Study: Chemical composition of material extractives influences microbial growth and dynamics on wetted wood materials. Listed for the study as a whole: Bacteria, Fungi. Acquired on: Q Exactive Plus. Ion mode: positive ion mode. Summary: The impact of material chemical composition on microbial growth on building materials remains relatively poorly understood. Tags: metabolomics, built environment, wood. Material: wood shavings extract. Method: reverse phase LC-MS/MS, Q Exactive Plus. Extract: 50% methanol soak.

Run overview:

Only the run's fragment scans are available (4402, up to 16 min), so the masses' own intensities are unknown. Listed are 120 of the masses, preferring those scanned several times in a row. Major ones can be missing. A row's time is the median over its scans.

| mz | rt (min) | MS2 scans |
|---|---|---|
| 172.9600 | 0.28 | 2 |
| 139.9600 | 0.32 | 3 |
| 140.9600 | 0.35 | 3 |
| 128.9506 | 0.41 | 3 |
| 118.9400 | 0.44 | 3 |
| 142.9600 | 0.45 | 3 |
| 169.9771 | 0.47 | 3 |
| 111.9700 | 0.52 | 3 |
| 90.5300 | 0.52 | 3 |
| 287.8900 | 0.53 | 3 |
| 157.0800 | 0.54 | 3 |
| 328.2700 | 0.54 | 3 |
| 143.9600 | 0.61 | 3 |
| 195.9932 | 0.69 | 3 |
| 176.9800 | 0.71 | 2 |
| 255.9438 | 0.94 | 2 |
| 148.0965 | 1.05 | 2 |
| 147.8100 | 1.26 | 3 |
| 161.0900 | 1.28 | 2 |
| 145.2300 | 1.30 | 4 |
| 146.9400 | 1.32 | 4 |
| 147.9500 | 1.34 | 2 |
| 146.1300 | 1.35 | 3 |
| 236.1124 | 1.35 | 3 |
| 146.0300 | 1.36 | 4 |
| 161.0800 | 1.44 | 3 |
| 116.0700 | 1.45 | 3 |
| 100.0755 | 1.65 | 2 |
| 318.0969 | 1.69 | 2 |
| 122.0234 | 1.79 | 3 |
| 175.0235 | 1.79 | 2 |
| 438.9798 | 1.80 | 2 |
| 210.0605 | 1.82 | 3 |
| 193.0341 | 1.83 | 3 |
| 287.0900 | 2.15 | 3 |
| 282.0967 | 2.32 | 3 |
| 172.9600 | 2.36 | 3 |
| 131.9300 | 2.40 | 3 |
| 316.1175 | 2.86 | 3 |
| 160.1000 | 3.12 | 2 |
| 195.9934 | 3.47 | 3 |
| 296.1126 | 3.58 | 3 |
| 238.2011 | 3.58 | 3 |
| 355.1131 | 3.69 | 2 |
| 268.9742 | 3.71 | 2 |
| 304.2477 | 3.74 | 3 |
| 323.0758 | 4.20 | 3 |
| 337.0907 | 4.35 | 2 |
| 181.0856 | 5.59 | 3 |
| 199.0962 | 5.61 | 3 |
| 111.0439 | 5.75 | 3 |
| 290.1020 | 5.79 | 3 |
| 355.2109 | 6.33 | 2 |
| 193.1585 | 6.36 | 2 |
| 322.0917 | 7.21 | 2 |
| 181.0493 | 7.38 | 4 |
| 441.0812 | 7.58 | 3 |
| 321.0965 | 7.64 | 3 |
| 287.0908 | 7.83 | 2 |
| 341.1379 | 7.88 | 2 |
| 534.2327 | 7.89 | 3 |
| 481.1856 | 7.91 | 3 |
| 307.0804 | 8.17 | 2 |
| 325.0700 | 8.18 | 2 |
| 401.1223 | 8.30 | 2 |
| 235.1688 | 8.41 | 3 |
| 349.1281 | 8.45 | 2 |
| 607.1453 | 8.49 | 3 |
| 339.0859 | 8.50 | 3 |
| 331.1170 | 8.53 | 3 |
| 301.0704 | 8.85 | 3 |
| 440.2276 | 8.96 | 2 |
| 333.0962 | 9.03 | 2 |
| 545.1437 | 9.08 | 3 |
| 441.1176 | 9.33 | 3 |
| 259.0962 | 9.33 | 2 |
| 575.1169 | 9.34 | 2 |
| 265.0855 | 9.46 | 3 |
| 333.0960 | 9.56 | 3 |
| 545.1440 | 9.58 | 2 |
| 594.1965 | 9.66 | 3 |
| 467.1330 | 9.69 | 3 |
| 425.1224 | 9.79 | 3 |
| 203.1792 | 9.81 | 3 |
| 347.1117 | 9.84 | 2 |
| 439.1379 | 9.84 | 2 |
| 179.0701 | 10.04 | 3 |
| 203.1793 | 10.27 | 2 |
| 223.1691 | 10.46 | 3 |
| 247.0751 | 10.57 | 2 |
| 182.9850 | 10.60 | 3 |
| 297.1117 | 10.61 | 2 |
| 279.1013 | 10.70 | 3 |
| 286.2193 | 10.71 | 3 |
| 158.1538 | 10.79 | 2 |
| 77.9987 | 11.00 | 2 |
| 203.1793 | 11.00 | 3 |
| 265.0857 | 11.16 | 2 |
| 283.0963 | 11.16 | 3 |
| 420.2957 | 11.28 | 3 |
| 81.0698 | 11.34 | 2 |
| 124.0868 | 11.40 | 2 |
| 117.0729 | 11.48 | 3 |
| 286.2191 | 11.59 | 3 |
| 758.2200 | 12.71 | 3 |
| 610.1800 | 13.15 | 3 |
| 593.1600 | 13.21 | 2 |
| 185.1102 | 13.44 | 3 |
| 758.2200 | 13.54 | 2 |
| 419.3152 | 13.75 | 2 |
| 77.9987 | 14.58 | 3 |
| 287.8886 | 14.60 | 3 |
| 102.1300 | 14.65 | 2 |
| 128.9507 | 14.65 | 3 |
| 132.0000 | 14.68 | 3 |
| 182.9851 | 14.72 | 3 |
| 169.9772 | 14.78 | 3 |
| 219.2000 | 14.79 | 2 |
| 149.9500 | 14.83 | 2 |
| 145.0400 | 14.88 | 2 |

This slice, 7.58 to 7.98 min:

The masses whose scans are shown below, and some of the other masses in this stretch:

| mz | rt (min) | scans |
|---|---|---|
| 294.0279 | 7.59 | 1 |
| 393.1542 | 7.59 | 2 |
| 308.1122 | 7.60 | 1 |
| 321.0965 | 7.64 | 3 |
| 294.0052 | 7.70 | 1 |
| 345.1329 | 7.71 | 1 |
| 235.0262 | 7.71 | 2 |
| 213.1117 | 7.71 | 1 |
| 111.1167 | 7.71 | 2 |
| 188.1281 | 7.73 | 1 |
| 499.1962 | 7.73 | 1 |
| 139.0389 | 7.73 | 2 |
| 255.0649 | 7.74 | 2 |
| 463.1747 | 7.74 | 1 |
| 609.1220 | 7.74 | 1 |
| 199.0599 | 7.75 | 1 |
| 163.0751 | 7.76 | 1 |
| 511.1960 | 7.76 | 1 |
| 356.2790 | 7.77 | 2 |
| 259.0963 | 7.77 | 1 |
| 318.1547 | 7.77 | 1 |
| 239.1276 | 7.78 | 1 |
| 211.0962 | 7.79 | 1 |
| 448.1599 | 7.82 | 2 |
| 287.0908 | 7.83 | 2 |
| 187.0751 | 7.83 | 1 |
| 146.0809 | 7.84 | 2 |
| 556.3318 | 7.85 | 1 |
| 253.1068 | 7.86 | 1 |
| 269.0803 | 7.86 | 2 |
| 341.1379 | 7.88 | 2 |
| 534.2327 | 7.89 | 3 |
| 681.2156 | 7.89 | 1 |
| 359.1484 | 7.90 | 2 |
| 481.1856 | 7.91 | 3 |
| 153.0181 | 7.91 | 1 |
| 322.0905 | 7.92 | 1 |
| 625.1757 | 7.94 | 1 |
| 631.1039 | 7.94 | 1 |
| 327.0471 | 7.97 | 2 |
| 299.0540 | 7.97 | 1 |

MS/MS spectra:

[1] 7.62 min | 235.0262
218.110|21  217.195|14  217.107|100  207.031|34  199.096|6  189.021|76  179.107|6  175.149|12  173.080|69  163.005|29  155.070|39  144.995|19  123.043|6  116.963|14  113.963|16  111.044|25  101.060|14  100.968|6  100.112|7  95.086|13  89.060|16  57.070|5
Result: Mass differences fit CO to 207.031, CH2O2 to 189.021, SO3 to 155.070. Small ions: 155.070 C8H11O3+, 111.044 C6H7O2+, 101.060 C5H9O2+, 95.086 C7H11+, 89.060 C4H9O2+.

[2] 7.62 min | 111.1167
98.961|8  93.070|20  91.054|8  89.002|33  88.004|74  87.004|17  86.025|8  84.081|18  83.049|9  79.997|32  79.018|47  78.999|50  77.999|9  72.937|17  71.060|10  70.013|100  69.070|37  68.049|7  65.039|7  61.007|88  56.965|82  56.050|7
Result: Mass differences fit C3H6 to 69.070. Small ions: 69.070 C5H9+.

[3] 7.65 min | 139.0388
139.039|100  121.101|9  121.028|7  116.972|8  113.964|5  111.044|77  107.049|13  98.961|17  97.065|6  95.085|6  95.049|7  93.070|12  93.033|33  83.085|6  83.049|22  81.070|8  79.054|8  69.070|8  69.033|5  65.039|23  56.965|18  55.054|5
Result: Tentatively 3,4-Dihydroxybenzaldehyde, O=Cc1ccc(O)c(O)c1 or a related isomer (C7H6O3, [M+H]+).
Candidates for C7H6O3 [M+H]+, with the chance of each: 30% 3,4-Dihydroxybenzaldehyde, O=Cc1ccc(O)c(O)c1 | 6% 2,3-Dihydroxybenzaldehyde, O=Cc1cccc(O)c1O | 4% 2,5-Dihydroxybenzaldehyde, O=Cc1cc(O)ccc1O | 60% none of these
Annotated peaks: 55.054 = C4H7+ loss of C3O3 | 65.039 = C5H5+ loss of C2H2O3 | 69.033 = C4H5O+ loss of C3H2O2 | 83.049 = C5H7O+ loss of C2O2 | 93.033 = C6H5O+ loss of CH2O2 | 95.049 = C6H7O+ loss of CO2 | 111.044 = C6H7O2+ loss of CO | 121.028 = C7H5O2+ loss of H2O | 139.039 = C7H7O3+ (precursor)

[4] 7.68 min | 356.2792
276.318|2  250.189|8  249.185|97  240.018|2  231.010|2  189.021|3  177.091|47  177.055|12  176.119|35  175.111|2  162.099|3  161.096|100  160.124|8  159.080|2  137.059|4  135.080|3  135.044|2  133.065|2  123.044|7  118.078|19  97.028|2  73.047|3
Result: Tentatively 1,4-bis(2-tert-butylperoxypropan-2-yl)benzene, CC(C)(C)OOC(C)(C)c1ccc(C(C)(C)OOC(C)(C)C)cc1 (C20H34O4, [M+NH4]+).
Candidates for C20H34O4 [M+NH4]+, with the chance of each: 56% 1,4-bis(2-tert-butylperoxypropan-2-yl)benzene, CC(C)(C)OOC(C)(C)c1ccc(C(C)(C)OOC(C)(C)C)cc1 | 44% none of these
Annotated peaks: 118.078 = C9H10+• | 123.044 = C7H7O2+ | 137.059 = C8H9O2+ | 161.096 = C11H13O+ | 176.119 = C12H16O+• | 177.091 = C11H13O2+

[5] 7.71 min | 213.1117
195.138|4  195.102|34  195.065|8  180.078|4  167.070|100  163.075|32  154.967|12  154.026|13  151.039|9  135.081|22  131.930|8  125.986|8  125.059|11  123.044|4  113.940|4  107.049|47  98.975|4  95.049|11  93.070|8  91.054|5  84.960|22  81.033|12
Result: Ion formula C11H17O4+; adduct and structure open. Likely class: Phenols.
Annotated peaks: 81.033 = C5H5O+ | 91.054 = C7H7+ | 93.070 = C7H9+ | 95.049 = C6H7O+ | 107.049 = C7H7O+ | 123.044 = C7H7O2+ loss of C4H10O2 | 125.059 = C7H9O2+ loss of C4H8O2 | 135.081 = C9H11O+ loss of C2H6O3 | 151.039 = C8H7O3+ | 163.075 = C10H11O2+ | 167.070 = C9H11O3+ loss of C2H6O | 195.102 = C11H15O3+ loss of H2O

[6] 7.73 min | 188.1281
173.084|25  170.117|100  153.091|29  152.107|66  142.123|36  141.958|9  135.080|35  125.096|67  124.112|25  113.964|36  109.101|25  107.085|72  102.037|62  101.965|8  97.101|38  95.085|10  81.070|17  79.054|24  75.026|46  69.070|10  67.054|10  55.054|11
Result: Ion C9H18NO3+, likely [M+H]+ of C9H17NO3; structure open.
Candidates for C9H17NO3 [M+H]+, with the chance of each: 52% 9-amino-9-oxononanoic acid, NC(=O)CCCCCCCC(=O)O | 7% 8-amino-7-oxononanoic acid, CC(N)C(=O)CCCCCC(=O)O | 5% 8-amino-2-methyl-8-oxooctanoic acid, CC(CCCCCC(N)=O)C(=O)O | 36% none of these
Annotated peaks: 55.054 = C4H7+ | 67.054 = C5H7+ | 69.070 = C5H9+ | 79.054 = C6H7+ | 81.070 = C6H9+ | 95.085 = C7H11+ loss of C2H7NO3 | 97.101 = C7H13+ loss of C2H5NO3 | 107.085 = C8H11+ | 109.101 = C8H13+ loss of CH5NO3 | 124.112 = C8H14N+ loss of CH2O2 + H2O | 125.096 = C8H13O+ loss of CH5NO2 | 135.080 = C9H11O+ loss of 2 H2O + NH3 | 142.123 = C8H16NO+ loss of CH2O2 | 152.107 = C9H14NO+ loss of 2 H2O | 153.091 = C9H13O2+ loss of H2O + NH3 | 170.117 = C9H16NO2+ loss of H2O

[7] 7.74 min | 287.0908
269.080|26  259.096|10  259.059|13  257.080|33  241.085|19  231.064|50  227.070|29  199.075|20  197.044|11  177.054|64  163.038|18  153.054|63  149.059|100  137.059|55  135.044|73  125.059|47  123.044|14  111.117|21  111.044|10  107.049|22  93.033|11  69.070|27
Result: Ion C16H15O5+, likely [M+H]+ of C16H14O5; structure open.
Annotated peaks: 69.070 = C5H9+ | 93.033 = C6H5O+ | 107.049 = C7H7O+ | 111.044 = C6H7O2+ | 123.044 = C7H7O2+ | 125.059 = C7H9O2+ | 135.044 = C8H7O2+ | 137.059 = C8H9O2+ | 149.059 = C9H9O2+ | 153.054 = C8H9O3+ | 163.038 = C9H7O3+ | 177.054 = C10H9O3+ | 197.044 = C9H9O5+ loss of C7H6 | 199.075 = C13H11O2+ loss of C3H4O3 | 227.070 = C14H11O3+ loss of C2H4O2 | 231.064 = C13H11O4+ loss of C3H4O | 241.085 = C15H13O3+ loss of CH2O2 | 257.080 = C15H13O4+ loss of CH2O | 259.059 = C14H11O5+ loss of C2H4 | 259.096 = C15H15O4+ loss of CO | 269.080 = C16H13O4+ loss of H2O

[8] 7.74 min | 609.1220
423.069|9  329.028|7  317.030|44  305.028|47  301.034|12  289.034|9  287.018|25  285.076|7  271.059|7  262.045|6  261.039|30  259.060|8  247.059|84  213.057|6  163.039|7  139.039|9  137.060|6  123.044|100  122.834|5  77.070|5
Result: Tentative composition C30H25O14+.
Candidates for C30H24O14 [M+H]+, with the chance of each: 5% O=C1c2c(O)cc3c(c2OC(c2cc(O)c(O)c(O)c2)C1O)C(c1c(O)cc(O)cc1O)C(O)C(c1cc(O)cc(O)c1)O3 | 3% O=C1c2c(O)cc3c(c2OC(c2cc(O)cc(O)c2)C1O)C(c1c(O)cc(O)cc1O)C(O)C(c1cc(O)c(O)c(O)c1)O3 | 3% O=C1c2c(O)cc3c(c2OC(c2cc(O)c(O)c(O)c2)C1O)C(c1c(O)cc(O)cc1O)C(O)C(c1ccc(O)c(O)c1)O3 | 89% none of these
Annotated peaks: 123.044 = C7H7O2+ | 137.060 = C8H9O2+ | 139.039 = C7H7O3+ | 163.039 = C9H7O3+ | 247.059 = C13H11O5+ | 259.060 = C14H11O5+ | 261.039 = C13H9O6+ | 271.059 = C15H11O5+ | 285.076 = C16H13O5+ | 289.034 = C14H9O7+ | 301.034 = C15H9O7+ | 305.028 = C14H9O8+ | 317.030 = C15H9O8+ | 329.028 = C16H9O8+ | 423.069 = C22H15O9+

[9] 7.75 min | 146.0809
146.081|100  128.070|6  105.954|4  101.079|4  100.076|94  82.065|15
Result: Ion formula C6H12NO3+; adduct and structure open. Likely class: Carboxylic acids and derivatives.
Annotated peaks: 82.065 = C5H8N+ loss of CH2O2 + H2O | 100.076 = C5H10NO+ loss of CH2O2 | 128.070 = C6H10NO2+ loss of H2O | 146.081 = C6H12NO3+ (precursor)

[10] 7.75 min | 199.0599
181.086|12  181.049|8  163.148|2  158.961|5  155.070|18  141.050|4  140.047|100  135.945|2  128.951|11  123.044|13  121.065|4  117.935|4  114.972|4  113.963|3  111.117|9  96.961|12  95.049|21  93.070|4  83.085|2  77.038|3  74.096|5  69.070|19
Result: Ion C9H11O5+, likely [M+H]+ of C9H10O5; structure open.
Candidates for C9H10O5 [M+H]+, with the chance of each: 16% Syringic acid, COc1cc(C(=O)O)cc(OC)c1O | 14% 3-Hydroxy-4,5-dimethoxybenzoic acid, COc1cc(C(=O)O)cc(O)c1OC | 70% none of these
Annotated peaks: 69.070 = C5H9+ | 93.070 = C7H9+ | 95.049 = C6H7O+ | 123.044 = C7H7O2+ loss of C2H4O3 | 140.047 = C7H8O3+• | 155.070 = C8H11O3+ loss of CO2 | 181.049 = C9H9O4+ loss of H2O

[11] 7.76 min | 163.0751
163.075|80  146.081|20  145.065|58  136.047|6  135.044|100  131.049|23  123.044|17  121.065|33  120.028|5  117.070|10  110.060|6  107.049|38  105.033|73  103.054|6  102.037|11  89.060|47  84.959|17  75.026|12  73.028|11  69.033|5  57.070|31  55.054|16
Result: Ion formula C10H11O2+; adduct and structure open. May be an in-source fragment.
Annotated peaks: 55.054 = C4H7+ | 69.033 = C4H5O+ loss of C6H6O | 73.028 = C3H5O2+ loss of C7H6 | 103.054 = C8H7+ loss of C2H4O2 | 105.033 = C7H5O+ loss of C3H6O | 107.049 = C7H7O+ loss of C3H4O | 117.070 = C9H9+ loss of CH2O2 | 121.065 = C8H9O+ loss of C2H2O | 123.044 = C7H7O2+ loss of C3H4 | 131.049 = C9H7O+ loss of CH4O | 135.044 = C8H7O2+ loss of C2H4 | 145.065 = C10H9O+ loss of H2O | 163.075 = C10H11O2+ (precursor)

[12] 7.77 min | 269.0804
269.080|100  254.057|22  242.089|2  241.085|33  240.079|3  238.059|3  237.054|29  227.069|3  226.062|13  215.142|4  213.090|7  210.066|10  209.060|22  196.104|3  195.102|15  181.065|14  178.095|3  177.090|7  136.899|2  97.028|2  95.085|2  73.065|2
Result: Comes out with scan 7, and the two masses fit one molecule, C16H14O5, as [M+H]+ there and [M+H-H2O]+ here. So this ion is probably C16H13O4+.
Annotated peaks: 97.028 = C5H5O2+ | 181.065 = C13H9O+ loss of C3H4O3 | 209.060 = C14H9O2+ loss of C2H4O2 | 213.090 = C14H13O2+ loss of C2O2 | 226.062 = C14H10O3+• | 227.069 = C14H11O3+ loss of C2H2O | 237.054 = C15H9O3+ loss of CH4O | 241.085 = C15H13O3+ loss of CO | 254.057 = C15H10O4+• | 269.080 = C16H13O4+ (precursor)

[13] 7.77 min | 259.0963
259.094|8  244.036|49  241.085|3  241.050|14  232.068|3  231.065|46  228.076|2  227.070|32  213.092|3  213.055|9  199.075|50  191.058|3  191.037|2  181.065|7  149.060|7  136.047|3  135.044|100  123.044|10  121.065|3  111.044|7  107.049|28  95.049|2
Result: [M+H]+ of C15H14O4: Isorhapontigenin, COc1cc(C=Cc2cc(O)cc(O)c2)ccc1O, or an isomer much like it.
Candidates for C15H14O4 [M+H]+, with the chance of each: 44% Isorhapontigenin, COc1cc(C=Cc2cc(O)cc(O)c2)ccc1O | 30% Rhapontigenin, COc1ccc(C=Cc2cc(O)cc(O)c2)cc1O | 26% none of these
Annotated peaks: 107.049 = C7H7O+ | 111.044 = C6H7O2+ | 123.044 = C7H7O2+ | 135.044 = C8H7O2+ | 149.060 = C9H9O2+ | 181.065 = C13H9O+ loss of C2H6O3 | 199.075 = C13H11O2+ loss of C2H4O2 | 213.055 = C13H9O3+ loss of C2H6O | 227.070 = C14H11O3+ loss of CH4O | 231.065 = C13H11O4+ loss of C2H4 | 259.094 = C15H15O4+ (precursor)

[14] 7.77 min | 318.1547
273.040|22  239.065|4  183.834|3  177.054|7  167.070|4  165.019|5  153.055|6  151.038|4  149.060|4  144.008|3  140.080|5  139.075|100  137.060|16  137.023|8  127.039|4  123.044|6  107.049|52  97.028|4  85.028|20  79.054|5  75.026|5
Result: Ion C14H24NO7+, likely [M+NH4]+ of C14H20O7; structure open.
Annotated peaks: 79.054 = C6H7+ | 85.028 = C4H5O2+ | 107.049 = C7H7O+ | 123.044 = C7H7O2+ | 127.039 = C6H7O3+ | 137.023 = C7H5O3+ | 137.060 = C8H9O2+ | 139.075 = C8H11O2+ | 153.055 = C8H9O3+

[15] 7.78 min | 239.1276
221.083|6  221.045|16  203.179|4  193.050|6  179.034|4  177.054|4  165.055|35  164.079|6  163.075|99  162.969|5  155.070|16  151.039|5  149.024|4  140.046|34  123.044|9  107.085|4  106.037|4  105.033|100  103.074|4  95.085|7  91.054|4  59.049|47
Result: Ion C13H19O4+, likely [M+H]+ of C13H18O4; structure open.
Candidates for C13H18O4 [M+H]+, with the chance of each: 14% 2-[2-(2-methoxyethoxy)ethoxy]-1-phenylethanone, COCCOCCOCC(=O)c1ccccc1 | 9% 1-(2-hydroxypropoxy)propan-2-yl benzoate, CC(O)COCC(C)OC(=O)c1ccccc1 | 77% none of these
Annotated peaks: 59.049 = C3H7O+ | 95.085 = C7H11+ | 105.033 = C7H5O+ | 107.085 = C8H11+ | 123.044 = C7H7O2+ | 140.046 = C7H8O3+• | 151.039 = C8H7O3+ loss of C5H12O | 155.070 = C8H11O3+ loss of C5H8O | 163.075 = C10H11O2+ loss of C3H8O2 | 165.055 = C9H9O3+ loss of C4H10O | 177.054 = C10H9O3+

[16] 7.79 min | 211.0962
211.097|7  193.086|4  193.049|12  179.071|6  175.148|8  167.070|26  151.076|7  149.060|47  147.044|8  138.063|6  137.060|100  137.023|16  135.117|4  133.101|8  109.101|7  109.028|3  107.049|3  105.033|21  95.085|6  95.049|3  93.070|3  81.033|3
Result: Ion formula C11H15O4+; adduct and structure open.
Annotated peaks: 95.085 = C7H11+ | 105.033 = C7H5O+ | 109.101 = C8H13+ | 133.101 = C10H13+ loss of CH2O4 | 137.023 = C7H5O3+ loss of C4H10O | 137.060 = C8H9O2+ loss of C3H6O2 | 147.044 = C9H7O2+ | 149.060 = C9H9O2+ loss of C2H6O2 | 151.076 = C9H11O2+ loss of C2H4O2 | 167.070 = C9H11O3+ loss of C2H4O | 179.071 = C10H11O3+ loss of CH4O | 211.097 = C11H15O4+ (precursor)

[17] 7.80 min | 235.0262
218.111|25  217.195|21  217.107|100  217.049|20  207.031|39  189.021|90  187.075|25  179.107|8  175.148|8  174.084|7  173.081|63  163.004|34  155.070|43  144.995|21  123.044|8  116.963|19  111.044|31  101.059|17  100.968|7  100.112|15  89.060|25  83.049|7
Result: Mass differences fit CO to 207.031, CH2O2 to 189.021, SO3 to 155.070. Small ions: 155.070 C8H11O3+, 123.044 C7H7O2+, 111.044 C6H7O2+, 101.059 C5H9O2+, 89.060 C4H9O2+, 83.049 C5H7O+.

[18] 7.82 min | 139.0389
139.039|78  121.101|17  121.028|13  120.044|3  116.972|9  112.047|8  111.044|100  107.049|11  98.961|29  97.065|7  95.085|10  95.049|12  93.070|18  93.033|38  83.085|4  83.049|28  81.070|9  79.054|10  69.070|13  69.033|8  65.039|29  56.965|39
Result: Ion formula C7H7O3+; adduct and structure open.
Annotated peaks: 65.039 = C5H5+ loss of C2H2O3 | 69.033 = C4H5O+ loss of C3H2O2 | 83.049 = C5H7O+ loss of C2O2 | 93.033 = C6H5O+ loss of CH2O2 | 95.049 = C6H7O+ loss of CO2 | 111.044 = C6H7O2+ loss of CO | 121.028 = C7H5O2+ loss of H2O | 139.039 = C7H7O3+ (precursor)

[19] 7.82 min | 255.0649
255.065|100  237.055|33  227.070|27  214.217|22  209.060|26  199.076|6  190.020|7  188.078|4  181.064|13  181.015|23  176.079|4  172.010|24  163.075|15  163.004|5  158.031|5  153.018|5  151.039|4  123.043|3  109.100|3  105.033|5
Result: Ion formula C15H11O4+; adduct and structure open.
Annotated peaks: 105.033 = C7H5O+ | 123.043 = C7H7O2+ | 151.039 = C8H7O3+ | 153.018 = C7H5O4+ | 181.064 = C13H9O+ loss of C2H2O3 | 199.076 = C13H11O2+ loss of C2O2 | 209.060 = C14H9O2+ loss of CH2O2 | 227.070 = C14H11O3+ loss of CO | 237.055 = C15H9O3+ loss of H2O | 255.065 = C15H11O4+ (precursor)

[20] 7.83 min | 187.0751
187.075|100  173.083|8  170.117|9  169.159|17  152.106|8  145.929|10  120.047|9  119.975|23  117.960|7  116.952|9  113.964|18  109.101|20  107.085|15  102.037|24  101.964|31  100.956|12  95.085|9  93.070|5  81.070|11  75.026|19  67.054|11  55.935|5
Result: Tentative composition C12H11O2+. This ion alone may not settle the call. Much of the strong signal is not assigned to this ion.

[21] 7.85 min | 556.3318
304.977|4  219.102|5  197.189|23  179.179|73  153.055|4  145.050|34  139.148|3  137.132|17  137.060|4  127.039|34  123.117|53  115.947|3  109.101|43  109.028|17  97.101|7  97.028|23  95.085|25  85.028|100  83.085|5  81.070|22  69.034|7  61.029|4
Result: Tentatively CC(CCC1C(C)CC(OC2OC(CO)C(O)C(O)C2O)CC1(C)C)OC1OC(CO)C(O)C(O)C1O or a related isomer (C25H46O12, [M+NH4]+).
Annotated peaks: 61.029 = C2H5O2+ | 69.034 = C4H5O+ | 81.070 = C6H9+ | 83.085 = C6H11+ | 85.028 = C4H5O2+ | 95.085 = C7H11+ | 97.028 = C5H5O2+ | 97.101 = C7H13+ | 109.028 = C6H5O2+ | 109.101 = C8H13+ | 123.117 = C9H15+ | 127.039 = C6H7O3+ | 137.060 = C8H9O2+ | 137.132 = C10H17+ | 145.050 = C6H9O4+ | 153.055 = C8H9O3+ | 179.179 = C13H23+ | 197.189 = C13H25O+

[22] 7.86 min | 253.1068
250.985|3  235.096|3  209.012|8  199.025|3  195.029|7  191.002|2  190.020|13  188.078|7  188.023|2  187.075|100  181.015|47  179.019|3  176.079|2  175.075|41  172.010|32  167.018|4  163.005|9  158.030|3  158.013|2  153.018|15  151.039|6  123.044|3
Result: Ion formula C13H17O5+; adduct and structure open.
Annotated peaks: 151.039 = C8H7O3+ | 153.018 = C7H5O4+ | 175.075 = C11H11O2+ loss of C2H6O3 | 187.075 = C12H11O2+ | 195.029 = C9H7O5+ loss of C4H10

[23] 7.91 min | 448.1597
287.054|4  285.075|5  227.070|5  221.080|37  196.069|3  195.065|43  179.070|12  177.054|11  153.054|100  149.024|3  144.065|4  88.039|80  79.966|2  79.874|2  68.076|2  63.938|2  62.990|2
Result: Tentative composition C22H26NO9+.
Annotated peaks: 88.039 = C3H6NO2+ | 144.065 = C6H10NO3+ | 153.054 = C8H9O3+ | 177.054 = C10H9O3+ | 179.070 = C10H11O3+ | 195.065 = C10H11O4+ | 221.080 = C12H13O4+ | 227.070 = C14H11O3+ | 285.075 = C16H13O5+

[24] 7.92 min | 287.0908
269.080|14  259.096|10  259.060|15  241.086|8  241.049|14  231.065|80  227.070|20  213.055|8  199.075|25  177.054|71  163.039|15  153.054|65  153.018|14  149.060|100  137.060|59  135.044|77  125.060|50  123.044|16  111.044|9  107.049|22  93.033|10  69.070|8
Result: Ion C16H15O5+, likely [M+H]+ of C16H14O5; structure open.
Annotated peaks: 69.070 = C5H9+ | 93.033 = C6H5O+ | 107.049 = C7H7O+ | 111.044 = C6H7O2+ | 123.044 = C7H7O2+ | 125.060 = C7H9O2+ | 135.044 = C8H7O2+ | 137.060 = C8H9O2+ | 149.060 = C9H9O2+ | 153.018 = C7H5O4+ | 153.054 = C8H9O3+ | 163.039 = C9H7O3+ | 177.054 = C10H9O3+ | 199.075 = C13H11O2+ loss of C3H4O3 | 213.055 = C13H9O3+ loss of C3H6O2 | 227.070 = C14H11O3+ loss of C2H4O2 | 231.065 = C13H11O4+ loss of C3H4O | 241.049 = C14H9O4+ loss of C2H6O | 241.086 = C15H13O3+ loss of CH2O2 | 259.060 = C14H11O5+ loss of C2H4 | 259.096 = C15H15O4+ loss of CO | 269.080 = C16H13O4+ loss of H2O

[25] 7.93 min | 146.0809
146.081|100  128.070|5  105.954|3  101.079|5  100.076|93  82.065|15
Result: Ion formula C6H12NO3+; adduct and structure open. Likely class: Carboxylic acids and derivatives.
Annotated peaks: 82.065 = C5H8N+ loss of CH2O2 + H2O | 100.076 = C5H10NO+ loss of CH2O2 | 128.070 = C6H10NO2+ loss of H2O | 146.081 = C6H12NO3+ (precursor)

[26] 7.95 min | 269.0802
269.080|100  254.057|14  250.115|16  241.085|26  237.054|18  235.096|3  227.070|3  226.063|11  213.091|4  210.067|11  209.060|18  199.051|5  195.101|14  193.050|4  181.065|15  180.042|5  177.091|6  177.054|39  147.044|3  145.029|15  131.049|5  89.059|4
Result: This mass peaks at the same time as that of scan 7, and the two masses fit one molecule, C16H14O5, as [M+H]+ there and [M+H-H2O]+ here. The ion is then C16H13O4+.
Annotated peaks: 131.049 = C9H7O+ | 145.029 = C9H5O2+ | 147.044 = C9H7O2+ | 177.054 = C10H9O3+ loss of C6H4O | 180.042 = C9H8O4+• | 181.065 = C13H9O+ loss of C3H4O3 | 193.050 = C10H9O4+ loss of C6H4 | 209.060 = C14H9O2+ loss of C2H4O2 | 210.067 = C14H10O2+• | 213.091 = C14H13O2+ loss of C2O2 | 226.063 = C14H10O3+• | 227.070 = C14H11O3+ loss of C2H2O | 237.054 = C15H9O3+ loss of CH4O | 241.085 = C15H13O3+ loss of CO | 254.057 = C15H10O4+• | 269.080 = C16H13O4+ (precursor)

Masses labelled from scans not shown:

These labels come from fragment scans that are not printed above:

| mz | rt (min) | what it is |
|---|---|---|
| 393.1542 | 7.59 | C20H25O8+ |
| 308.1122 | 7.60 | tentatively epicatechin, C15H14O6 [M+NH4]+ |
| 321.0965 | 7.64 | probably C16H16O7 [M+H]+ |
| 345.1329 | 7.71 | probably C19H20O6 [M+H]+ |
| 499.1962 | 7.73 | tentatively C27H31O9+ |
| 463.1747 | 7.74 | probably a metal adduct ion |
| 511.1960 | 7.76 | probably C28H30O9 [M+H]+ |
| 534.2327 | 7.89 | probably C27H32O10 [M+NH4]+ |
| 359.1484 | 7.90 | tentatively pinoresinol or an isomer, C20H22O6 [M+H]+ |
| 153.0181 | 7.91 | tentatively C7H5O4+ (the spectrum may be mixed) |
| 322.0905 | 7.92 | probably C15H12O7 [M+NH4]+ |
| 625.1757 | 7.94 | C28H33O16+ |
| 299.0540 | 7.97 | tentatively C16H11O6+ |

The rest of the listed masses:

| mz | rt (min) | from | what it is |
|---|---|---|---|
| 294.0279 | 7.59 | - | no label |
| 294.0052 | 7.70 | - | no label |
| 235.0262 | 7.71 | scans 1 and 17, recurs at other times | no label (perhaps background, or a peak's tail) |
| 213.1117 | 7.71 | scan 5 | C11H17O4+ |
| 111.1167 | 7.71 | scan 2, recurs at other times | no label (perhaps background, or a peak's tail) |
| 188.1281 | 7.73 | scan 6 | probably C9H17NO3 [M+H]+ |
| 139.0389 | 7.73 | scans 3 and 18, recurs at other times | tentatively 3,4-Dihydroxybenzaldehyde or an isomer, C7H6O3 [M+H]+ (perhaps background, or a peak's tail) |
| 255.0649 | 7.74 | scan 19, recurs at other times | C15H11O4+ (perhaps background, or a peak's tail) |
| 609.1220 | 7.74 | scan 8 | tentatively C30H25O14+ |
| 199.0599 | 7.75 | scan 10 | probably C9H10O5 [M+H]+ |
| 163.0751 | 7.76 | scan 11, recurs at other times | C10H11O2+ (perhaps background, or a peak's tail) |
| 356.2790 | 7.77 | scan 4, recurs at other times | tentatively 1,4-bis(2-tert-butylperoxypropan-2-yl)benzene, C20H34O4 [M+NH4]+, usually a lab contaminant (perhaps background, or a peak's tail) |
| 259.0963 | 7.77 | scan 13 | Isorhapontigenin or an isomer, C15H14O4 [M+H]+ |
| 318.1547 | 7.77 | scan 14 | probably C14H20O7 [M+NH4]+ |
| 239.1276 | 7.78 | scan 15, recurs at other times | probably C13H18O4 [M+H]+ (perhaps background, or a peak's tail) |
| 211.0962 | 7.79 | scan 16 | C11H15O4+ |
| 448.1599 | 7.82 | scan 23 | tentatively C22H26NO9+ |
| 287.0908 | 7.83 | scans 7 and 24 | probably C16H14O5 [M+H]+ |
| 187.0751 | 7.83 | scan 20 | tentatively C12H11O2+ (the spectrum may be mixed) |
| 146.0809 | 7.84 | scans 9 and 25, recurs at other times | C6H12NO3+ (perhaps background, or a peak's tail) |
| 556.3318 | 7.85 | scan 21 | tentatively CC(CCC1C(C)CC(OC2OC(CO)C(O)C(O)C2O)CC1(C)C)OC1OC(CO)C(O)C(O)C1O or an isomer, C25H46O12 [M+NH4]+ |
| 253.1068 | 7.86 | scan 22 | C13H17O5+ |
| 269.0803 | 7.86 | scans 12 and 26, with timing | probably [M+H-H2O]+ of the molecule that gives 287.0908 (C16H14O5) |
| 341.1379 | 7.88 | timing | probably [M+H-H2O]+ of the molecule that gives 359.1484 (tentatively pinoresinol or an isomer) |
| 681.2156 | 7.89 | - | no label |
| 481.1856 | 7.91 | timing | probably [M+H-2H2O]+ of the molecule that gives 534.2327 (C27H32O10) |
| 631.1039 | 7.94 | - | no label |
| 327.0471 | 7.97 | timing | probably [M+Na]+ of the molecule that gives 322.0905 (C15H12O7) |

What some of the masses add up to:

- At 7.83 min, 2 masses probably come from one molecule, C16H14O5: 287.0908 [M+H]+ and 269.0803 [M+H-H2O]+.
- At 7.89 min, 2 masses probably come from one molecule, C27H32O10: 534.2327 [M+NH4]+ and 481.1856 [M+H-2H2O]+.
- At 7.90 min, 2 masses probably come from one molecule, tentatively pinoresinol or an isomer (C20H22O6): 359.1484 [M+H]+ and 341.1379 [M+H-H2O]+.
- At 7.92 min, 2 masses probably come from one molecule, C15H12O7: 322.0905 [M+NH4]+ and 327.0471 [M+Na]+.